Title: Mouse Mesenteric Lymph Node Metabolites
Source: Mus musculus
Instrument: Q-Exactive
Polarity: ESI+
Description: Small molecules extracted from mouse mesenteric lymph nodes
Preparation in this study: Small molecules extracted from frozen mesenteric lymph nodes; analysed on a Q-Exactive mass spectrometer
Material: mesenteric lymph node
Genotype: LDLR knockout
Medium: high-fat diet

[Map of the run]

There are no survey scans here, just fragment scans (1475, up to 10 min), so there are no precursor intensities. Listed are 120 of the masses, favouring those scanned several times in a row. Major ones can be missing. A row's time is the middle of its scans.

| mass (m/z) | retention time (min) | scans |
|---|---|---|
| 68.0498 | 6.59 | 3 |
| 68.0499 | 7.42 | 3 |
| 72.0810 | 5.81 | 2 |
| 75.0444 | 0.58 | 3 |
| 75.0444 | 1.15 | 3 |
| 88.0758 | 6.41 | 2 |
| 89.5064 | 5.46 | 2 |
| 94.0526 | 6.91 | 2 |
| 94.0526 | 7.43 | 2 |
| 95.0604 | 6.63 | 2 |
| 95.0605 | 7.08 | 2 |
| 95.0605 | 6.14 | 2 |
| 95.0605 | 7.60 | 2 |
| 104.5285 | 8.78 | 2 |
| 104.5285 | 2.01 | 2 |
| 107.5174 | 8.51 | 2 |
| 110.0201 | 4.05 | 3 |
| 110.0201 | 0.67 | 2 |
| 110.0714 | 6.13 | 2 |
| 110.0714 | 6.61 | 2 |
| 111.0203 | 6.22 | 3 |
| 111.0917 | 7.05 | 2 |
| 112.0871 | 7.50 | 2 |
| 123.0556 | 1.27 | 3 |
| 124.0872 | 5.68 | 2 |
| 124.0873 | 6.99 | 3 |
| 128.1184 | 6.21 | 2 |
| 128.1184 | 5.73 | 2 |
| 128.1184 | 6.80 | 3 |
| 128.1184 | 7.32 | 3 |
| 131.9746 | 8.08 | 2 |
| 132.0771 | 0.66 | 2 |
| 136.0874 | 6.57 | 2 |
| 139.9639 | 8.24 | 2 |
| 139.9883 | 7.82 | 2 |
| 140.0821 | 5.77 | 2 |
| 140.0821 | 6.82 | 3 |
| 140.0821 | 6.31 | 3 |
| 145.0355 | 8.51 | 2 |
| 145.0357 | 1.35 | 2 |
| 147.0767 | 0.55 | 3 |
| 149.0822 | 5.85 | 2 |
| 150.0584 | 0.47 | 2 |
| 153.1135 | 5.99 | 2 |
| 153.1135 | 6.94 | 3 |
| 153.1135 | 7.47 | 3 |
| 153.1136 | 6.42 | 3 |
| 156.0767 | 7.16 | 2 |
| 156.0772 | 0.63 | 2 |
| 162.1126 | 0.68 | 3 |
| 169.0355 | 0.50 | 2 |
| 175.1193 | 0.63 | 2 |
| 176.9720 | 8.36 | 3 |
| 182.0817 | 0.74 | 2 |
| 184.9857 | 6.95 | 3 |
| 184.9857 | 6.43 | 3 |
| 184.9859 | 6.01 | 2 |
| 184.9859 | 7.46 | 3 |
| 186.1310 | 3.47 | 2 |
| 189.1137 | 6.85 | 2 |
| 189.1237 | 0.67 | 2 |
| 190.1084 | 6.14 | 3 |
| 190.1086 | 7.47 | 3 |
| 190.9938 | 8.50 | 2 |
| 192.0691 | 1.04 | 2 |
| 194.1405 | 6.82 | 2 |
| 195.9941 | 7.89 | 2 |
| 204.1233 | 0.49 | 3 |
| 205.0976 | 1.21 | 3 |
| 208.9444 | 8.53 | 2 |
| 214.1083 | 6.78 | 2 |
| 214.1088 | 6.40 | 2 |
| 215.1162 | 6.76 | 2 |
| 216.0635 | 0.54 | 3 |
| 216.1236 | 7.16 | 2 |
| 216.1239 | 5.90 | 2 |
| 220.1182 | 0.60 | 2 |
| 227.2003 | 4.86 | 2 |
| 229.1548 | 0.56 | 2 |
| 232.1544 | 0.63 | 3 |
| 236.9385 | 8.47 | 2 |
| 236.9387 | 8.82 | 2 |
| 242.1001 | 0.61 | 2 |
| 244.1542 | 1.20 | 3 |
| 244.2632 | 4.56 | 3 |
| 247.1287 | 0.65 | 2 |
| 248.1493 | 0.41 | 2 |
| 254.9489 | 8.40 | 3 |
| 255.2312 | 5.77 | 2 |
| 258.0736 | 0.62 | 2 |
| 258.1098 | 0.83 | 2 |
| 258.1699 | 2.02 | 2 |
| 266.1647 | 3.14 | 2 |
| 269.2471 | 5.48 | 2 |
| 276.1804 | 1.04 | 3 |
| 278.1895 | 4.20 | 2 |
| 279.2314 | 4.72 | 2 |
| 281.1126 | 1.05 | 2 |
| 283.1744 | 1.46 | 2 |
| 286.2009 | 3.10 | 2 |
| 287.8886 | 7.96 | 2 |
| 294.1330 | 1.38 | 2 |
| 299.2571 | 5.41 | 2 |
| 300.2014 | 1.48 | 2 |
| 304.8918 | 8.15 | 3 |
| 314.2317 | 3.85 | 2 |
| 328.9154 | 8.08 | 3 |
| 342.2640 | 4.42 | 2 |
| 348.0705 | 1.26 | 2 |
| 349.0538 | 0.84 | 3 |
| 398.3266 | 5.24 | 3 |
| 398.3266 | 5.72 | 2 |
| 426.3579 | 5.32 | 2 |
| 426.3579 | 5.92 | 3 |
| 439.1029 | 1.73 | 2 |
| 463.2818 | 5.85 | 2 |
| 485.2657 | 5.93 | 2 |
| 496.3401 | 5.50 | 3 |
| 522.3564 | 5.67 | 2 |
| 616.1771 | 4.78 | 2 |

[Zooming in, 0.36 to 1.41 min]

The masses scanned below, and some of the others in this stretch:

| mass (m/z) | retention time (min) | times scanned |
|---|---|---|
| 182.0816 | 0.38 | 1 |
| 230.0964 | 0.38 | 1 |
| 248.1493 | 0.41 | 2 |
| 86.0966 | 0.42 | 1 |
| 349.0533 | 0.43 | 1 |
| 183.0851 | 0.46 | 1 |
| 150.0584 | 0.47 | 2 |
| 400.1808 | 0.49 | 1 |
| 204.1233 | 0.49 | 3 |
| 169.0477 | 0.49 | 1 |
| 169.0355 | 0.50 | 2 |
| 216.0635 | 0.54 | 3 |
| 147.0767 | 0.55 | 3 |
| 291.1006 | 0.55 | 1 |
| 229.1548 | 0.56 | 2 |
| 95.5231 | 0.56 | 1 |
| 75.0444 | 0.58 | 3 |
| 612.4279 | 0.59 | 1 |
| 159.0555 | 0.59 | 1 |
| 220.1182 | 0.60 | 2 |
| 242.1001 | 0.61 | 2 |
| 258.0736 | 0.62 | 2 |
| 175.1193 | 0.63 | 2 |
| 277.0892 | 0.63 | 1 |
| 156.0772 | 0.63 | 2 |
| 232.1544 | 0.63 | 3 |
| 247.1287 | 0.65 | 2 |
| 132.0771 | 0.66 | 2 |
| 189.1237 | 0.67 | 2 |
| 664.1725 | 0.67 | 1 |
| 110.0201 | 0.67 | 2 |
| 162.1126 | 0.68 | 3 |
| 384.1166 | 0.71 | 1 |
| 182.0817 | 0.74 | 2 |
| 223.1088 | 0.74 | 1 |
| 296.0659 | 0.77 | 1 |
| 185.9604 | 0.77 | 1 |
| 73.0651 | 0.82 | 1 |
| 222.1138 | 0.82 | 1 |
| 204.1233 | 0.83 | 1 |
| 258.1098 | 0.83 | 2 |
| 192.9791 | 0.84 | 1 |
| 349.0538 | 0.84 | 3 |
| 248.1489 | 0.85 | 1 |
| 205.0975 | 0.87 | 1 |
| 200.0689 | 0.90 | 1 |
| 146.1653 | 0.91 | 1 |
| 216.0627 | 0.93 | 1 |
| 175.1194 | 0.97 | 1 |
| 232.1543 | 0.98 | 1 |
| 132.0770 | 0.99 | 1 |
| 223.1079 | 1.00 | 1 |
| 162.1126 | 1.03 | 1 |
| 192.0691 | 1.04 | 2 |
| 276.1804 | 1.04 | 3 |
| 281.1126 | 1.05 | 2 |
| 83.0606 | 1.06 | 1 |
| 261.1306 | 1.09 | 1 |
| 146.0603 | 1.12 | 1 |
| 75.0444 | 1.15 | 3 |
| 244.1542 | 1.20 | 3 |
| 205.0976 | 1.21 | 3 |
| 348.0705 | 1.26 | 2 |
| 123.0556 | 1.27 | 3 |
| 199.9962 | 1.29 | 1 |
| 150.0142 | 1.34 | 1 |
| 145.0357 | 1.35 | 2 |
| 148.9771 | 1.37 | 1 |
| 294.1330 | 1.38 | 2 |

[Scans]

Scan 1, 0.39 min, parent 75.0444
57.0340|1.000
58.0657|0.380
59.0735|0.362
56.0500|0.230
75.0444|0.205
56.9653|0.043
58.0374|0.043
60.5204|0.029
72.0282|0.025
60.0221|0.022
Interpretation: Ion C3H7O2+, likely [M+H]+ of C3H6O2; structure open. Estimated probability 0.96.
Assigned peaks: 57.0340 = C3H5O+ (H2O lost); 75.0444 = C3H7O2+ (precursor)
Structure candidates for C3H6O2 [M+H]+, most likely first: 24% Hydroxyacetone, CC(=O)CO; 10% propionate, CCC(=O)O; 7% Reuterin, O=CCCO; 4% oxido(propylidene)oxidanium, CCC=[O+][O-]; 55% none of these

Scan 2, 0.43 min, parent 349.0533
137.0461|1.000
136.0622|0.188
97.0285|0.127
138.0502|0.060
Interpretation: Tentatively Inosine-5'-monophosphate, O=c1nc[nH]c2c1ncn2C1OC(COP(=O)(O)O)C(O)C1O (C10H13N4O8P, [M+H]+). Estimated probability 0.68. Class: Purine nucleotides.
Assigned peaks: 97.0285 = C5H5O2+; 136.0622 = C7H8N2O+•; 137.0461 = C5H5N4O+
Structure candidates for C10H13N4O8P [M+H]+, most likely first: 68% Inosine-5'-monophosphate, O=c1nc[nH]c2c1ncn2C1OC(COP(=O)(O)O)C(O)C1O; 32% none of these

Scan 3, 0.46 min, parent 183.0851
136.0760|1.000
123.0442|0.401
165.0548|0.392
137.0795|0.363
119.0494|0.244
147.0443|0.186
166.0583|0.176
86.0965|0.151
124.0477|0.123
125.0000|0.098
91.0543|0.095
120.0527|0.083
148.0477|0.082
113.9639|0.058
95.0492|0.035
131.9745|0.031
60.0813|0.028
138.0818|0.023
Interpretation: Likely Tyrosine, NC(Cc1ccc(O)cc1)C(=O)O (C9H11NO3, [M+H]+). What was isolated is the M+1 isotope of that ion. Estimated probability 0.84.

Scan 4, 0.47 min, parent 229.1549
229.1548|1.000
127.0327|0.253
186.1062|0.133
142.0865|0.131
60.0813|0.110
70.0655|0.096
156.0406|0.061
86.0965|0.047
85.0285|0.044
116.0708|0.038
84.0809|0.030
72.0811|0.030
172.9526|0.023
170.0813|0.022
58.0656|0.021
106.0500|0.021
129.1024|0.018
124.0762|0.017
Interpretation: Ion C11H21N2O3+, likely [M+H]+ of C11H20N2O3; structure open. Estimated probability 0.93. Class: Carboxylic acids and derivatives. A better scan would help confirm this.
Assigned peaks: 58.0656 = C3H8N+ (C8H13NO3 lost); 60.0813 = C3H10N+ (C8H11NO3 lost); 70.0655 = C4H8N+ (C7H13NO3 lost); 72.0811 = C4H10N+ (C7H11NO3 lost); 84.0809 = C5H10N+ (C6H11NO3 lost); 85.0285 = C4H5O2+ (C7H16N2O lost); 86.0965 = C5H12N+ (C6H9NO3 lost); 106.0500 = C3H8NO3+ (C8H13N lost); 116.0708 = C5H10NO2+ (C6H11NO lost); 124.0762 = C7H10NO+ (C4H11NO2 lost); 129.1024 = C6H13N2O+ (C5H8O2 lost); 142.0865 = C7H12NO2+ (C4H9NO lost); 170.0813 = C8H12NO3+ (C3H9N lost); 229.1548 = C11H21N2O3+ (precursor)
Structure candidates for C11H20N2O3 [M+H]+, most likely first: 13% H-Ile-Pro-OH, CCC(C)C(N)C(=O)N1CCCC1C(=O)O; 8% Leucylproline, CC(C)CC(N)C(=O)N1CCCC1C(=O)O; 79% none of these

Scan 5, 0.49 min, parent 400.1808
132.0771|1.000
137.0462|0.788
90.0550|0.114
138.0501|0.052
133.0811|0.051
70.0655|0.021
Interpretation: By mass alone: 90.0550 C3H8NO2+.

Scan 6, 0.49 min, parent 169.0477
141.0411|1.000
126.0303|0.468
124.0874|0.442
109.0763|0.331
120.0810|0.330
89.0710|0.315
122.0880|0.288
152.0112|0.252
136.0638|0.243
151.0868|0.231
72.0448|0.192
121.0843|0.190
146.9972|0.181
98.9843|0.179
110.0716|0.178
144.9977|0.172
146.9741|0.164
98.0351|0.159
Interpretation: By mass alone: 89.0710 C3H9N2O+.

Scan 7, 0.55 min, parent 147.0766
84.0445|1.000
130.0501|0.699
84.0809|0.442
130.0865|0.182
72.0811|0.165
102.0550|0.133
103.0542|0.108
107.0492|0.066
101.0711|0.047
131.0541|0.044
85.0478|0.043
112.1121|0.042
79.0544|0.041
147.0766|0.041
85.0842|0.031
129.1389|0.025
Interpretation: Likely Glutamine, NC(=O)CCC(N)C(=O)O (C5H10N2O3, [M+H]+). Estimated probability 0.88. Class: Carboxylic acids and derivatives.
Assigned peaks: 72.0811 = C4H10N+ (CHNO3 lost); 84.0445 = C4H6NO+ (CH5NO2 lost); 101.0711 = C4H9N2O+ (CH2O2 lost); 102.0550 = C4H8NO2+ (CH3NO lost); 130.0501 = C5H8NO3+ (NH3 lost); 147.0766 = C5H11N2O3+ (precursor)
Structure candidates for C5H10N2O3 [M+H]+, most likely first: 88% Glutamine, NC(=O)CCC(N)C(=O)O; 12% none of these

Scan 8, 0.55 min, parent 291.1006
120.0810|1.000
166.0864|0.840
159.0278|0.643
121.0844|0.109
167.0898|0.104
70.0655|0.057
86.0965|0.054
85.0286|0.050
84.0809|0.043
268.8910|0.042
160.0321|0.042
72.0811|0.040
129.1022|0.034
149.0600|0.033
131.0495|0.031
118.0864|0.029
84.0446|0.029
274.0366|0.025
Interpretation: Ranked ion formulas (unconfirmed): C11H19N2O5S+, score 0.25. By mass alone: 120.0810 C8H10N+, 86.0965 C5H12N+, 85.0286 C4H5O2+, 70.0655 C4H8N+. Often a marker: 120.0810 (phenylalanine immonium); isomers are possible.

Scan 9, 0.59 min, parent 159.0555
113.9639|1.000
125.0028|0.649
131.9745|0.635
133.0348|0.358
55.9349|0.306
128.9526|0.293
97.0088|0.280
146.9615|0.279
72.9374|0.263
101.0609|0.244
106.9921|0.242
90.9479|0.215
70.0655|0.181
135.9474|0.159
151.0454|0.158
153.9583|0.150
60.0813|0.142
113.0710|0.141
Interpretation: By mass alone: 101.0609 C5H9O2+.

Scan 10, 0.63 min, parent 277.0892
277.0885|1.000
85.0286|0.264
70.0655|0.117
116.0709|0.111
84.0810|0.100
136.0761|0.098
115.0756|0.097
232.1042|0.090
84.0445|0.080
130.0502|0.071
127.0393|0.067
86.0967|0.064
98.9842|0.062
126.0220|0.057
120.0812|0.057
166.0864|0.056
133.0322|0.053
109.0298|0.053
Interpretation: By mass alone: 130.0502 C5H8NO3+, 116.0709 C5H10NO2+, 86.0967 C5H12N+, 85.0286 C4H5O2+, 84.0810 C5H10N+, 84.0445 C4H6NO+, 70.0655 C4H8N+. Often a marker: 86.0967 (leucine or isoleucine immonium), 84.0810 (lysine or pipecolate immonium), 84.0445 (glutamate or glutamine fragment); isomers are possible.

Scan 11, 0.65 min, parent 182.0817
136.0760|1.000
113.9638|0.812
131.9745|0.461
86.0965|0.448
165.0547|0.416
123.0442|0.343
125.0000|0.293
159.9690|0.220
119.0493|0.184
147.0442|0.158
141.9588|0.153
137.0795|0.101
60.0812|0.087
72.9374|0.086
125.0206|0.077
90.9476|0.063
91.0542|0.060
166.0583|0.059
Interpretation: Tentatively Tyrosine, NC(Cc1ccc(O)cc1)C(=O)O (C9H11NO3, [M+H]+).

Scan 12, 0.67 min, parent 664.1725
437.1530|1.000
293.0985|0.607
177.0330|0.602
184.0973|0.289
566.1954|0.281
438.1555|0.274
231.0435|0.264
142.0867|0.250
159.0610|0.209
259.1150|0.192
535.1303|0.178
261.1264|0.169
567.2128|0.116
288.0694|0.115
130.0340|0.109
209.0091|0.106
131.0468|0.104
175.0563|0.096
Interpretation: Losses from the precursor: H3PO4 to 566.1954, C5H7NO3 to 535.1303.

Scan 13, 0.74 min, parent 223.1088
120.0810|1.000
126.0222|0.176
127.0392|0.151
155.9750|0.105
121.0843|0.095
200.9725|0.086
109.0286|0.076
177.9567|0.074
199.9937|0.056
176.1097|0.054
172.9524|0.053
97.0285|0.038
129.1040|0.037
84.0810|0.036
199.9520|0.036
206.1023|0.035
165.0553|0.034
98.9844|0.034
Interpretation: Ion C11H15N2O3+, likely [M+H]+ of C11H14N2O3; structure open. Estimated probability 0.86.
Assigned peaks: 109.0286 = C6H5O2+ (C5H10N2O lost); 120.0810 = C8H10N+ (C3H5NO3 lost); 127.0392 = C6H7O3+ (C5H8N2 lost)

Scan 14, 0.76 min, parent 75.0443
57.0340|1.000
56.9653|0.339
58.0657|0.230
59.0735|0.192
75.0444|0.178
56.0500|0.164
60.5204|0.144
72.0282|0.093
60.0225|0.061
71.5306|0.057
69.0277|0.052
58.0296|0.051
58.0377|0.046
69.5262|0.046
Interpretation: Ion C3H7O2+, likely [M+H]+ of C3H6O2; structure open.

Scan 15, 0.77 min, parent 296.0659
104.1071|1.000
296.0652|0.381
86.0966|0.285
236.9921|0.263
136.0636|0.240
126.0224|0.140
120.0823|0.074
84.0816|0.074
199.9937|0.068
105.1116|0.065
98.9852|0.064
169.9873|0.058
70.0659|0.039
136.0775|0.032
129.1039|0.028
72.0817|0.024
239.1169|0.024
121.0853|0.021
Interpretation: Likely Glycero-3-phosphocholine, C[N+](C)(C)CCOP(=O)([O-])OCC(O)CO (C8H20NO6P, [M+K]+). Another ion of the same compound would help confirm this. Estimated probability 0.82.
Assigned peaks: 84.0816 = C5H10N+; 86.0966 = C5H12N+; 104.1071 = C5H14NO+ choline; 236.9921 = C5H11KO6P+ (C3H9N lost); 296.0652 = C8H20KNO6P+ (precursor)

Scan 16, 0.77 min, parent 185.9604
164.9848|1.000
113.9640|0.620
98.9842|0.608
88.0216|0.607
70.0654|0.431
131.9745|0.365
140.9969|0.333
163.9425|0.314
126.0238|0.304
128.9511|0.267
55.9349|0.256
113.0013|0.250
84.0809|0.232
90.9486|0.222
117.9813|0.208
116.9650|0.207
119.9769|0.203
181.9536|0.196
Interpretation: Reads as inorganic or metal-containing ion. Estimated probability 0.80.

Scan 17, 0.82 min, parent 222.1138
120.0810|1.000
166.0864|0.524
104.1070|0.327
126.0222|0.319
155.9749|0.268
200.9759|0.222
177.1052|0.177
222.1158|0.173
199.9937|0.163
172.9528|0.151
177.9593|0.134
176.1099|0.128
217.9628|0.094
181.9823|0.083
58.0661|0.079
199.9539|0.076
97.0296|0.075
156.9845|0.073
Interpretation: Ion C12H16NO3+, likely [M+H]+ of C12H15NO3; structure open.

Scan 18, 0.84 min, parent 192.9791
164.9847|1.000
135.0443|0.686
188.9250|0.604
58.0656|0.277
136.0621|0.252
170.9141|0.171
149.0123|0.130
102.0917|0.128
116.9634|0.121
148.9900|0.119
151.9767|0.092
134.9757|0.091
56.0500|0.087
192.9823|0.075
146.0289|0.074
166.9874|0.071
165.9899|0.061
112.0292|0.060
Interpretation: Losses from the precursor: CO to 164.9847, CO2 to 148.9900.

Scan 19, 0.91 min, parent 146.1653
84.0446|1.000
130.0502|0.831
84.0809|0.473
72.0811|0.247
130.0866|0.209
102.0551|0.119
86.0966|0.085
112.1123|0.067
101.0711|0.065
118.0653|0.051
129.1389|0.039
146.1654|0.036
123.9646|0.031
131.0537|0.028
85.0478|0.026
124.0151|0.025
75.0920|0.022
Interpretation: Composition C7H20N3+; not identified further. Much of the strong signal is not assigned to this ion.

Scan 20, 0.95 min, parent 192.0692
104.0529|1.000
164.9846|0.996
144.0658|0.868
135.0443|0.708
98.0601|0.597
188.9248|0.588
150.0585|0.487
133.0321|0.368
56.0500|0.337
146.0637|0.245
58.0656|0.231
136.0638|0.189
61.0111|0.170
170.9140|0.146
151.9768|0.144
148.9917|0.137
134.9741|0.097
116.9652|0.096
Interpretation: Likely N-acetyl-dl-methionine, CSCCC(NC(C)=O)C(=O)O (C7H13NO3S, [M+H]+). Estimated probability 0.84.
Assigned peaks: 56.0500 = C3H6N+ (C4H8O3S lost); 58.0656 = C3H8N+ (C4H6O3S lost); 61.0111 = C2H5S+ (C5H9NO3 lost); 98.0601 = C5H8NO+ (C2H6O2S lost); 104.0529 = C4H10NS+ (C3H4O3 lost); 133.0321 = C5H9O2S+ (C2H5NO lost); 144.0658 = C6H10NO3+ (CH4S lost); 146.0637 = C6H12NOS+ (CH2O2 lost); 150.0585 = C5H12NO2S+ (C2H2O lost)
Structure candidates for C7H13NO3S [M+H]+, most likely first: 84% N-acetyl-dl-methionine, CSCCC(NC(C)=O)C(=O)O; 16% none of these

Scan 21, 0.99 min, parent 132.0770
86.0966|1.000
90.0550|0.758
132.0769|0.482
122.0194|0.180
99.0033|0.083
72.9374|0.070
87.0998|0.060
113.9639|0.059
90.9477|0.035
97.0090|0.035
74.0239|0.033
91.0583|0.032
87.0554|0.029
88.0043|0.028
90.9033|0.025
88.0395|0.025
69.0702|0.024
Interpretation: Composition C4H10N3O2+; not identified further.

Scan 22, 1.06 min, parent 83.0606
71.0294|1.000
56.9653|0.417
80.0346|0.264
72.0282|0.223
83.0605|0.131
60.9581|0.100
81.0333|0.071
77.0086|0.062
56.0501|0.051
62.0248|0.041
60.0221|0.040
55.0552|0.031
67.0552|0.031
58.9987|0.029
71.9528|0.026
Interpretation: Ion formula probably C4H7N2+. The call may need more than this one scan. Much of the strong signal is not assigned to this ion.

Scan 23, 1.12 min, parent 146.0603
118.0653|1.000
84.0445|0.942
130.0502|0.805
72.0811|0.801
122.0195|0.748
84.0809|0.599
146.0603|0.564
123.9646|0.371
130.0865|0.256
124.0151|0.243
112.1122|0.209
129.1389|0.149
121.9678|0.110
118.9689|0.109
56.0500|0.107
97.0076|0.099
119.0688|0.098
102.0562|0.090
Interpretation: Ion formula probably C9H8NO+. Much of the strong signal is not assigned to this ion.

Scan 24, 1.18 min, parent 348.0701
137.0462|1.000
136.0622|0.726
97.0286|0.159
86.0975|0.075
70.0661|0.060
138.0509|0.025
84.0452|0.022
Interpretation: Likely adenosine 5'-monophosphate, Nc1ncnc2c1ncn2C1OC(COP(=O)(O)O)C(O)C1O (C10H14N5O7P, [M+H]+). Estimated probability 0.78.
Assigned peaks: 70.0661 = C4H8N+; 86.0975 = C5H12N+; 97.0286 = C5H5O2+; 136.0622 = C5H6N5+ protonated adenine; 137.0462 = C5H5N4O+
Structure candidates for C10H14N5O7P [M+H]+, most likely first: 78% adenosine 5'-monophosphate, Nc1ncnc2c1ncn2C1OC(COP(=O)(O)O)C(O)C1O; 3% 3'-AMP, Nc1ncnc2c1ncn2C1OC(CO)C(OP(=O)(O)O)C1O; 19% none of these

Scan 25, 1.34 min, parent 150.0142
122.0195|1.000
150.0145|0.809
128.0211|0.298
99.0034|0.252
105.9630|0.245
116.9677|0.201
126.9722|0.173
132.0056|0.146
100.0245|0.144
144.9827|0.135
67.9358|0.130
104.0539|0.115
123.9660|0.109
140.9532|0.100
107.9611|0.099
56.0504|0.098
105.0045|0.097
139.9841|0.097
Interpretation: Losses from the precursor: CO to 122.0195.

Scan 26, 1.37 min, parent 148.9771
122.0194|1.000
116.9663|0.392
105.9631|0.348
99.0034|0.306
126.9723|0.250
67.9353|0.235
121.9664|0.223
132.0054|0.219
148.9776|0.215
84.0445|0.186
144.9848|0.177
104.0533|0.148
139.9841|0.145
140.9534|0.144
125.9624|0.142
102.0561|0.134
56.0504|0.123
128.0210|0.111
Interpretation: Reads as inorganic or metal-containing ion. Estimated probability 0.80.

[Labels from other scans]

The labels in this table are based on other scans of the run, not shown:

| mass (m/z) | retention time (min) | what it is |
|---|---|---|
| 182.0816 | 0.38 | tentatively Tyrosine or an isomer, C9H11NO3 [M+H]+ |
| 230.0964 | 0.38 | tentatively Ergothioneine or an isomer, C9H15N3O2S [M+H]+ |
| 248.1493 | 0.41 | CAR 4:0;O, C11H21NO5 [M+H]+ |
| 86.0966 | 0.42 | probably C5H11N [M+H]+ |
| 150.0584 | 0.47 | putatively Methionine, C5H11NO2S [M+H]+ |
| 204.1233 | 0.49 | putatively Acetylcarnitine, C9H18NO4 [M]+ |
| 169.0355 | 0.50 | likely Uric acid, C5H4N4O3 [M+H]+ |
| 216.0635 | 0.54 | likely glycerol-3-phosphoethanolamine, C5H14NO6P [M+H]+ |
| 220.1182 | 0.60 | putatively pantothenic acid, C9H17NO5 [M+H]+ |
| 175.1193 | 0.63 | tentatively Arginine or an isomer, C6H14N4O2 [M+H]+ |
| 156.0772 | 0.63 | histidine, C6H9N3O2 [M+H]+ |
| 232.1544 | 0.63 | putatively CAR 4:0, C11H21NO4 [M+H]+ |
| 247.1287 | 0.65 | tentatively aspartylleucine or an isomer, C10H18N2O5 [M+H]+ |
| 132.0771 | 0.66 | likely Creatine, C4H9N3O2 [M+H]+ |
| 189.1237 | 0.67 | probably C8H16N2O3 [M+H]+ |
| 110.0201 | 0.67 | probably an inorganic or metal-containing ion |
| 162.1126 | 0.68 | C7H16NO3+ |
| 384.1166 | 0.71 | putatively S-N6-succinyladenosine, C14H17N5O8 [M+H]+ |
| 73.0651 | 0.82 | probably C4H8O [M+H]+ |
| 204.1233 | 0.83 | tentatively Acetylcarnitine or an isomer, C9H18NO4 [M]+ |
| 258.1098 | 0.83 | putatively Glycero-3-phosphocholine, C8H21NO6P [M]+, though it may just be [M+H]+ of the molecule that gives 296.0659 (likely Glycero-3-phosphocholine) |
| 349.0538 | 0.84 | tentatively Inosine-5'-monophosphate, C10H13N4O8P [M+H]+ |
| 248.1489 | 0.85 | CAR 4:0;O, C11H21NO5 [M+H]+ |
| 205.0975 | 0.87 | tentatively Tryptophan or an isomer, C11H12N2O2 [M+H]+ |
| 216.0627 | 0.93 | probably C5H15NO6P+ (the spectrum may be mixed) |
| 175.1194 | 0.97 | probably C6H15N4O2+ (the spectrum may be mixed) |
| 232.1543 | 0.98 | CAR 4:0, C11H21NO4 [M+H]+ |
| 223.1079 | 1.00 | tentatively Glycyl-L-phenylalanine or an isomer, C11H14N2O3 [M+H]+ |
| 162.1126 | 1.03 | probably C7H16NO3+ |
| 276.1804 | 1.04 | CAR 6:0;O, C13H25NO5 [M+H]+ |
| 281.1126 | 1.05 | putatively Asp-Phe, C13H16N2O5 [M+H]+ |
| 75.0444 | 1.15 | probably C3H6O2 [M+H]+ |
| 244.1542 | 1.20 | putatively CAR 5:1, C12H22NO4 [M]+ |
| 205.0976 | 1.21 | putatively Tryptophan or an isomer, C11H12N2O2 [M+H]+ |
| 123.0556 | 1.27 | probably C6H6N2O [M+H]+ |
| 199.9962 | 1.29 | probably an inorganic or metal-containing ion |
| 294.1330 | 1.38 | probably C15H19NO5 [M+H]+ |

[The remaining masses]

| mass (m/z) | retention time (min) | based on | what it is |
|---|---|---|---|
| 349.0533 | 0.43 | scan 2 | tentatively Inosine-5'-monophosphate, C10H13N4O8P [M+H]+ |
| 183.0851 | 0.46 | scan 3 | perhaps an isotope peak of C9H12NO3+ |
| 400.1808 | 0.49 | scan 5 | unknown |
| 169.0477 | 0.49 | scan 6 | unknown |
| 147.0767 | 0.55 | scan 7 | likely Glutamine, C5H10N2O3 [M+H]+ |
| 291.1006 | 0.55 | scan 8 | unknown |
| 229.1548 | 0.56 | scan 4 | probably C11H20N2O3 [M+H]+ |
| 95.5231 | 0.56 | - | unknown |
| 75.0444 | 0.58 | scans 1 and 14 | probably C3H6O2 [M+H]+ |
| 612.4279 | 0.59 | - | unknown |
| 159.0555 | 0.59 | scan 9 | unknown |
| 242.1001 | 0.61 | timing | probably [M+Na]+ of the molecule that gives 220.1182 (putatively pantothenic acid) |
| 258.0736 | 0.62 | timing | probably [M+K]+ of the molecule that gives 220.1182 (putatively pantothenic acid) |
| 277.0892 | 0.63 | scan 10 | unknown |
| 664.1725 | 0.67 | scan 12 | unknown |
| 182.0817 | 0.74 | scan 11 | tentatively Tyrosine, C9H11NO3 [M+H]+ |
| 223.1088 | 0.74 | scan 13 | probably C11H14N2O3 [M+H]+ |
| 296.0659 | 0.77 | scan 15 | likely Glycero-3-phosphocholine, C8H20NO6P [M+K]+ |
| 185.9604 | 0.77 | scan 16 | probably an inorganic or metal-containing ion |
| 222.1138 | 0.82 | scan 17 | probably C12H15NO3 [M+H]+ |
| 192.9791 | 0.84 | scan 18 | unknown |
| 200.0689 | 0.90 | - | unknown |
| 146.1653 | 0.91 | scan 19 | probably C7H20N3+ (the spectrum may be mixed) |
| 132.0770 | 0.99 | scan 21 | probably C4H10N3O2+ |
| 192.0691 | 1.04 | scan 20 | likely N-acetyl-dl-methionine, C7H13NO3S [M+H]+ |
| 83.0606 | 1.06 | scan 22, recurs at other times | tentatively C4H7N2+ (the spectrum may be mixed) (perhaps background, or a peak's tail) |
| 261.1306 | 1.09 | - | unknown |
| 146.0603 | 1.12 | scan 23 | tentatively C9H8NO+ (the spectrum may be mixed) |
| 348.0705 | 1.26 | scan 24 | likely adenosine 5'-monophosphate, C10H14N5O7P [M+H]+ |
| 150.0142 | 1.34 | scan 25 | unknown |
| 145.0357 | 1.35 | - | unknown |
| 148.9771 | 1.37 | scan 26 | probably an inorganic or metal-containing ion |

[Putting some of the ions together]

- At 0.60 min, 3 masses probably come from one molecule, putatively pantothenic acid (C9H17NO5): 220.1182 [M+H]+, 242.1001 [M+Na]+ and 258.0736 [M+K]+.